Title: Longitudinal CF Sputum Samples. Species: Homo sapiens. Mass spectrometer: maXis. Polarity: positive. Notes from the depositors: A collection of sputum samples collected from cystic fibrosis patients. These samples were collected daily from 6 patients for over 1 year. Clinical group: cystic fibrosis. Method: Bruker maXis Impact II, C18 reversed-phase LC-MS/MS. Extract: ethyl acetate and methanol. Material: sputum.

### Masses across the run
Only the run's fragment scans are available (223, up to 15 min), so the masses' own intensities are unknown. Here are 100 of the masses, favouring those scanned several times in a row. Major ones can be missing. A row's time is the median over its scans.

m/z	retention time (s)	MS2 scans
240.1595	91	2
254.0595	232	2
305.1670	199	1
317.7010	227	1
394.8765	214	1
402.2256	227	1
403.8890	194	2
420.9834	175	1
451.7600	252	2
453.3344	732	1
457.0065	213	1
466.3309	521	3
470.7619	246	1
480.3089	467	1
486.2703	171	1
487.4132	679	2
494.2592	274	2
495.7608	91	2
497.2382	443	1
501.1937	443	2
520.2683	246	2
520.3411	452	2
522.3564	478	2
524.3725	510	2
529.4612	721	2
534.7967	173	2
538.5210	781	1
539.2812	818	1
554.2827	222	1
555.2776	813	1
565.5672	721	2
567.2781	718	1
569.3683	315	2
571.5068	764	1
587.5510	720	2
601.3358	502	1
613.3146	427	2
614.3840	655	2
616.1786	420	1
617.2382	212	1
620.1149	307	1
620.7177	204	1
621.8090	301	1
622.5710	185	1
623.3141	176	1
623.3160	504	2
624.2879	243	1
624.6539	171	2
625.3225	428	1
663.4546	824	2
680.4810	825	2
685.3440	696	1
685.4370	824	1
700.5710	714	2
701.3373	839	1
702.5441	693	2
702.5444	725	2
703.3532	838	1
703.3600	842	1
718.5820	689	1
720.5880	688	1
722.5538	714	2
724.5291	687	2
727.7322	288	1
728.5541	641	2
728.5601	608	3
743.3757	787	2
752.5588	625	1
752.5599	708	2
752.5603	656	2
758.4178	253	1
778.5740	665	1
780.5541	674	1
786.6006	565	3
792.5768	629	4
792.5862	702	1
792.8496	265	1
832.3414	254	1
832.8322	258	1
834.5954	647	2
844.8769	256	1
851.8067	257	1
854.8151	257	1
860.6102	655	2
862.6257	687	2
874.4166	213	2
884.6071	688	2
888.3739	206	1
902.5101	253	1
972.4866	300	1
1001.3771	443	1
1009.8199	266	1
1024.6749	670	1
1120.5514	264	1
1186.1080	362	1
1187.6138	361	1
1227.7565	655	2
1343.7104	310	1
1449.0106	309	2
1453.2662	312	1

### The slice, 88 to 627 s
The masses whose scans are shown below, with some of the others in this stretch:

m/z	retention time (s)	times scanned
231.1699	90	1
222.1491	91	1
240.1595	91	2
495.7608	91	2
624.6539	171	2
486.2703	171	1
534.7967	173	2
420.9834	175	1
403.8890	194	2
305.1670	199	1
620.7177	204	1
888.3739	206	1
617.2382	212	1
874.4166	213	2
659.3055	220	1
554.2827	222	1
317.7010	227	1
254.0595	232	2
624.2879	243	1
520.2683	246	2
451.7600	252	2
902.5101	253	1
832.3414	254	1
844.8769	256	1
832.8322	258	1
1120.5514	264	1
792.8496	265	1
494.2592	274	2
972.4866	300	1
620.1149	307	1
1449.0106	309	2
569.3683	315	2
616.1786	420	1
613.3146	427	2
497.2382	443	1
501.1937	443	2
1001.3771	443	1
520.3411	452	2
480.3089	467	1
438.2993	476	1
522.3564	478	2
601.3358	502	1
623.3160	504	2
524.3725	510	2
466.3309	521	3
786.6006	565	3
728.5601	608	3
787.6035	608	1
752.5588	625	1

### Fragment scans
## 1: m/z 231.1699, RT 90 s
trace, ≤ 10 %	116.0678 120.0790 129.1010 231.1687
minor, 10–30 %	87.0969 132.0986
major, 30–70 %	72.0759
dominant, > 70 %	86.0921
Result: C11H23N2O3+; most likely C11H22N2O3 as [M+H]+. No structure assigned. Some main peaks are unassigned, so the spectrum may be mixed.

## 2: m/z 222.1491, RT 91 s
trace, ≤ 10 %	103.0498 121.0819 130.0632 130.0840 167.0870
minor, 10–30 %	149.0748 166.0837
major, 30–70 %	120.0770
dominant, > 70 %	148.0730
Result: Best ion formula, uncertain: C13H20NO2+. Some main peaks are unassigned, so the spectrum may be mixed.

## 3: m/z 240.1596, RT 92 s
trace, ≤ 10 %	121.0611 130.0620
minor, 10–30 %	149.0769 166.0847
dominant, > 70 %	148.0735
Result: Best ion formula, uncertain: C13H22NO3+. This ion alone may not settle the call. Some main peaks are unassigned, so the spectrum may be mixed.

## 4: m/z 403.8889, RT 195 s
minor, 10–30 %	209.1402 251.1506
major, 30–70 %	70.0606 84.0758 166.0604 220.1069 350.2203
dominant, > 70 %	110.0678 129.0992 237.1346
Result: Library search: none. No confident formula.

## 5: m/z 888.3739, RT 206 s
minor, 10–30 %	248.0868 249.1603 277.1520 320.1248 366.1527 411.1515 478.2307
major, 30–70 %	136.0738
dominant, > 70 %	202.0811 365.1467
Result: C39H54N9O15+; most likely C39H53N9O15 as [M+H]+. No structure assigned. (p = 0.81).
Structure candidates for C39H53N9O15 [M+H]+, most likely first:
  0.15 CC(C)CC(NC(=O)C(Cc1ccc(O)cc1)NC(=O)C(CC(N)=O)NC(=O)C(N)CO)C(=O)NC(Cc1ccc(O)cc1)C(=O)NC(CC(=O)O)C(=O)NC(CC(N)=O)C(=O)O (in silico)
  0.85 other
Fragment ions:
  136.0738 C6H8N4+•
  202.0811 C7H12N3O4+
  248.0868 C8H14N3O6+
  249.1603 C14H21N2O2+
  277.1520 C11H17N8O+

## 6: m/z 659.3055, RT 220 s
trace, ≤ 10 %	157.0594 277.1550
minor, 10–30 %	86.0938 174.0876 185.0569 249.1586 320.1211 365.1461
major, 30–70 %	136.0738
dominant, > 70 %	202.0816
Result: C31H43N6O10+; most likely C31H42N6O10 as [M+H]+. No structure assigned. This scan alone may not settle the call. (p = 0.88).
Fragment ions:
  136.0738 C6H8N4+•
  174.0876 C6H12N3O3+
  185.0569 C8H5N6+
  202.0816 C7H12N3O4+
  249.1586 C14H21N2O2+
  277.1550 C15H21N2O3+

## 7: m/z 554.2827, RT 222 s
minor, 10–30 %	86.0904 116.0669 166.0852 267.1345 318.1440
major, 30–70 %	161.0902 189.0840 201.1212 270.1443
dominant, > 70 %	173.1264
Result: C25H40N5O9+; most likely C25H39N5O9 as [M+H]+. No structure assigned. (p = 0.88).
Structure candidates for C25H39N5O9 [M+H]+, most likely first:
  0.07 CC(C)CC(NC(=O)C(N)CO)C(=O)NC(CO)C(=O)NC(C(=O)NC(Cc1ccccc1)C(=O)O)C(C)O (in silico)
  0.04 CCC(C)C(NC(=O)C(N)CO)C(=O)NC(CO)C(=O)NC(C(=O)NC(Cc1ccccc1)C(=O)O)C(C)O (in silico)
  0.89 other
Fragment ions:
  166.0852 C9H12NO2+
  267.1345 C13H19N2O4+
  270.1443 C12H20N3O4+
  318.1440 C16H20N3O4+

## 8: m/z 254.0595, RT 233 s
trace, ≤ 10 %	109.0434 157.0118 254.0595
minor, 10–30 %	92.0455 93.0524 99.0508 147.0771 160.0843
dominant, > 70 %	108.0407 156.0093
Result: The ion is C10H12N3O3S+. This scan alone may not settle the call.

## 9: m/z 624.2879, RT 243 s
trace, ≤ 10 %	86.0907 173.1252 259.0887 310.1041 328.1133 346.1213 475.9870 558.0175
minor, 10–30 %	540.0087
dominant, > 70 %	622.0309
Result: C28H42N5O11+; most likely C28H41N5O11 as [M+H]+. No structure assigned. Some main peaks are unassigned, so the spectrum may be mixed.

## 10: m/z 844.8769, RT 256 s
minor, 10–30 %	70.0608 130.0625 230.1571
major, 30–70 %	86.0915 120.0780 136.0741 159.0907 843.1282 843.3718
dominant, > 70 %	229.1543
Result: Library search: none. No confident formula. Fragments with one fitting formula: 159.0907 C10H11N2+.

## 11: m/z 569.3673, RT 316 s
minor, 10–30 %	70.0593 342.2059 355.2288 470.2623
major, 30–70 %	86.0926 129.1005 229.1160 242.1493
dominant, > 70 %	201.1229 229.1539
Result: C27H49N6O7+; most likely C27H48N6O7 as [M+H]+. No structure assigned. (p = 0.70).
Fragment ions:
  201.1229 C9H17N2O3+
  229.1160 C8H15N5O3+•
  229.1539 C11H21N2O3+
  242.1493 C11H20N3O3+
  355.2288 C12H31N6O6+

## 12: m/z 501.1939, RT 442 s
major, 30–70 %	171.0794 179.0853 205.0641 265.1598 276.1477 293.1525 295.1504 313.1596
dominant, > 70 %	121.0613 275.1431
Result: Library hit: Fluticasone propionate; C25H31F3O5S; [M+H]+; CCC(=O)OC1(C(=O)SCF)C(C)CC2C3CC(F)C4=CC(=O)C=CC4(C)C3(F)C(O)CC21C. A positional isomer or stereoisomer could give the same spectrum. Belongs to Lipids and lipid-like molecules / Steroids and steroid derivatives.
Fragment ions:
  171.0794 C12H11O+
  205.0641 C15H9O+

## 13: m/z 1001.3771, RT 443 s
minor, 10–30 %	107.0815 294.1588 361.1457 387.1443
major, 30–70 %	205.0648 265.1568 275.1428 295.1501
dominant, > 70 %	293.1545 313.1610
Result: Elutes with scan 12, and the two masses fit one molecule, C25H31F3O5S, as [M+H]+ there and [2M+H]+ here. The ion is then C50H63F6O10S2+.
Fragment ions:
  265.1568 C19H21O+

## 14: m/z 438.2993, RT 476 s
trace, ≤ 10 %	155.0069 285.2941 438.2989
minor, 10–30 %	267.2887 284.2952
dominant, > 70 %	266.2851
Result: Best ion formula, uncertain: C21H45NO6P+. This ion alone may not settle the call.

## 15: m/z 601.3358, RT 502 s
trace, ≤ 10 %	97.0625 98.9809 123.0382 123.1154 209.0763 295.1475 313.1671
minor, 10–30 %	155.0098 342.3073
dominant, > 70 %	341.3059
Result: Tentatively the lipid LPI 18:0 (C27H53O12P, [M+H]+). This ion alone may not settle the call. (p = 0.65).
Fragment ions:
  155.0098 C3H8O5P+
  295.1475 C23H19+
  341.3059 C21H41O3+

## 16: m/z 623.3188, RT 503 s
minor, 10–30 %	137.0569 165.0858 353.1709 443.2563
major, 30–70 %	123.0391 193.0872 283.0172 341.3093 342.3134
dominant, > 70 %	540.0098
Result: Appears at about the same time as scan 15, and the two masses fit one molecule, C27H53O12P, as [M+H]+ there and [M+Na]+ here. So this ion is probably C27H53NaO12P+.

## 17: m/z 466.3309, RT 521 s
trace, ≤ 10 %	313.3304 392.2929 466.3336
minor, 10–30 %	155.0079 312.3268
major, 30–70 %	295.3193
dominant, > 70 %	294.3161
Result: Tentatively the lipid LPE O-18:1 (C23H48NO6P, [M+H]+). This ion alone may not settle the call. (p = 0.63).
Fragment ions:
  294.3161 C20H40N+
  312.3268 C20H42NO+
  392.2929 C20H43NO4P+ loss of C3H6O2

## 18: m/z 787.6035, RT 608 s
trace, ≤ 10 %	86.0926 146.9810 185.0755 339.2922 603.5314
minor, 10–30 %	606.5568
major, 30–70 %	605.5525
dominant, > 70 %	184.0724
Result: Best ion formula, uncertain: C44H85NO8P+. The selected precursor is its M+1 isotope peak. (p = 0.82)

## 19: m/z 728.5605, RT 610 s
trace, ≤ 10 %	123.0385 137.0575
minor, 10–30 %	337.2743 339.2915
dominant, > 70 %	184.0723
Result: The ion is C41H79NO7P+. (p = 0.98). Class: Glycerophospholipids. This scan alone may not settle the call.
Fragment ions:
  184.0723 C5H15NO4P+
  337.2743 C21H37O3+
  339.2915 C24H37N+•

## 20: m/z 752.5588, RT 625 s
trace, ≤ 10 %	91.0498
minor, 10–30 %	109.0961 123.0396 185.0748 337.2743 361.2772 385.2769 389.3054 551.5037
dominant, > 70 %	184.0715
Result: The ion is C43H79NO7P+. This scan alone may not settle the call.

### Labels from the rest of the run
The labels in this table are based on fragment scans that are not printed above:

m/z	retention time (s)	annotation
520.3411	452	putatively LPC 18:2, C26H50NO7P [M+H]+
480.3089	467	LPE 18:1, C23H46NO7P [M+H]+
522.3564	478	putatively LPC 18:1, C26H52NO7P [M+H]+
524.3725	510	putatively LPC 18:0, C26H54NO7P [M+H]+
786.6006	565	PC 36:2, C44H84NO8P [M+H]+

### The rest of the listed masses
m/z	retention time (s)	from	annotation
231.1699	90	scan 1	probably C11H22N2O3 [M+H]+ (the spectrum may be mixed)
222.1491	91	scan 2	tentatively C13H20NO2+ (the spectrum may be mixed)
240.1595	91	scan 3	tentatively C13H22NO3+ (the spectrum may be mixed)
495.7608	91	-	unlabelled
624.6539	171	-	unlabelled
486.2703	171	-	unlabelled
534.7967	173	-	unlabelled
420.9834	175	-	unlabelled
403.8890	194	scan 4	unlabelled
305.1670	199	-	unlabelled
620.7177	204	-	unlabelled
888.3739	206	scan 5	probably C39H53N9O15 [M+H]+
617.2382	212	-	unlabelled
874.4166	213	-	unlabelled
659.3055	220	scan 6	probably C31H42N6O10 [M+H]+
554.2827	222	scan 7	probably C25H39N5O9 [M+H]+
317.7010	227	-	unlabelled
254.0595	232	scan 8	probably C10H12N3O3S+
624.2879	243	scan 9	probably C28H41N5O11 [M+H]+ (the spectrum may be mixed)
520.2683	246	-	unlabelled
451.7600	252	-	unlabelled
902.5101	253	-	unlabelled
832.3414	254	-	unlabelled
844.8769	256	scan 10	unlabelled
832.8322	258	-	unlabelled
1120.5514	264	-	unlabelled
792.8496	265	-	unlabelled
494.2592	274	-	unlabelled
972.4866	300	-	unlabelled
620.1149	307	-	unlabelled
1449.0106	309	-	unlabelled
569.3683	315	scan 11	probably C27H48N6O7 [M+H]+
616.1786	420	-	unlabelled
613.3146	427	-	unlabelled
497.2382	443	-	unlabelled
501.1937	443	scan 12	putatively Fluticasone propionate, C25H31F3O5S [M+H]+
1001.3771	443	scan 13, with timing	probably [2M+H]+ of the molecule that gives 501.1937 (putatively Fluticasone propionate)
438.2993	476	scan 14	tentatively C21H45NO6P+
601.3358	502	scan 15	tentatively LPI 18:0, C27H53O12P [M+H]+
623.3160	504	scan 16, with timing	probably [M+Na]+ of the molecule that gives 601.3358 (tentatively LPI 18:0)
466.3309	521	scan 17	tentatively LPE O-18:1, C23H48NO6P [M+H]+
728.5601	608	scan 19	probably C41H79NO7P+
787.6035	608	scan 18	perhaps an isotope peak of C44H85NO8P+
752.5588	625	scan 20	probably C43H79NO7P+

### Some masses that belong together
- At 443 s, 2 masses probably come from one molecule, putatively Fluticasone propionate (C25H31F3O5S): 501.1937 [M+H]+ and 1001.3771 [2M+H]+.
- At 502 s, 2 masses probably come from one molecule, tentatively LPI 18:0 (C27H53O12P): 601.3358 [M+H]+ and 623.3160 [M+Na]+.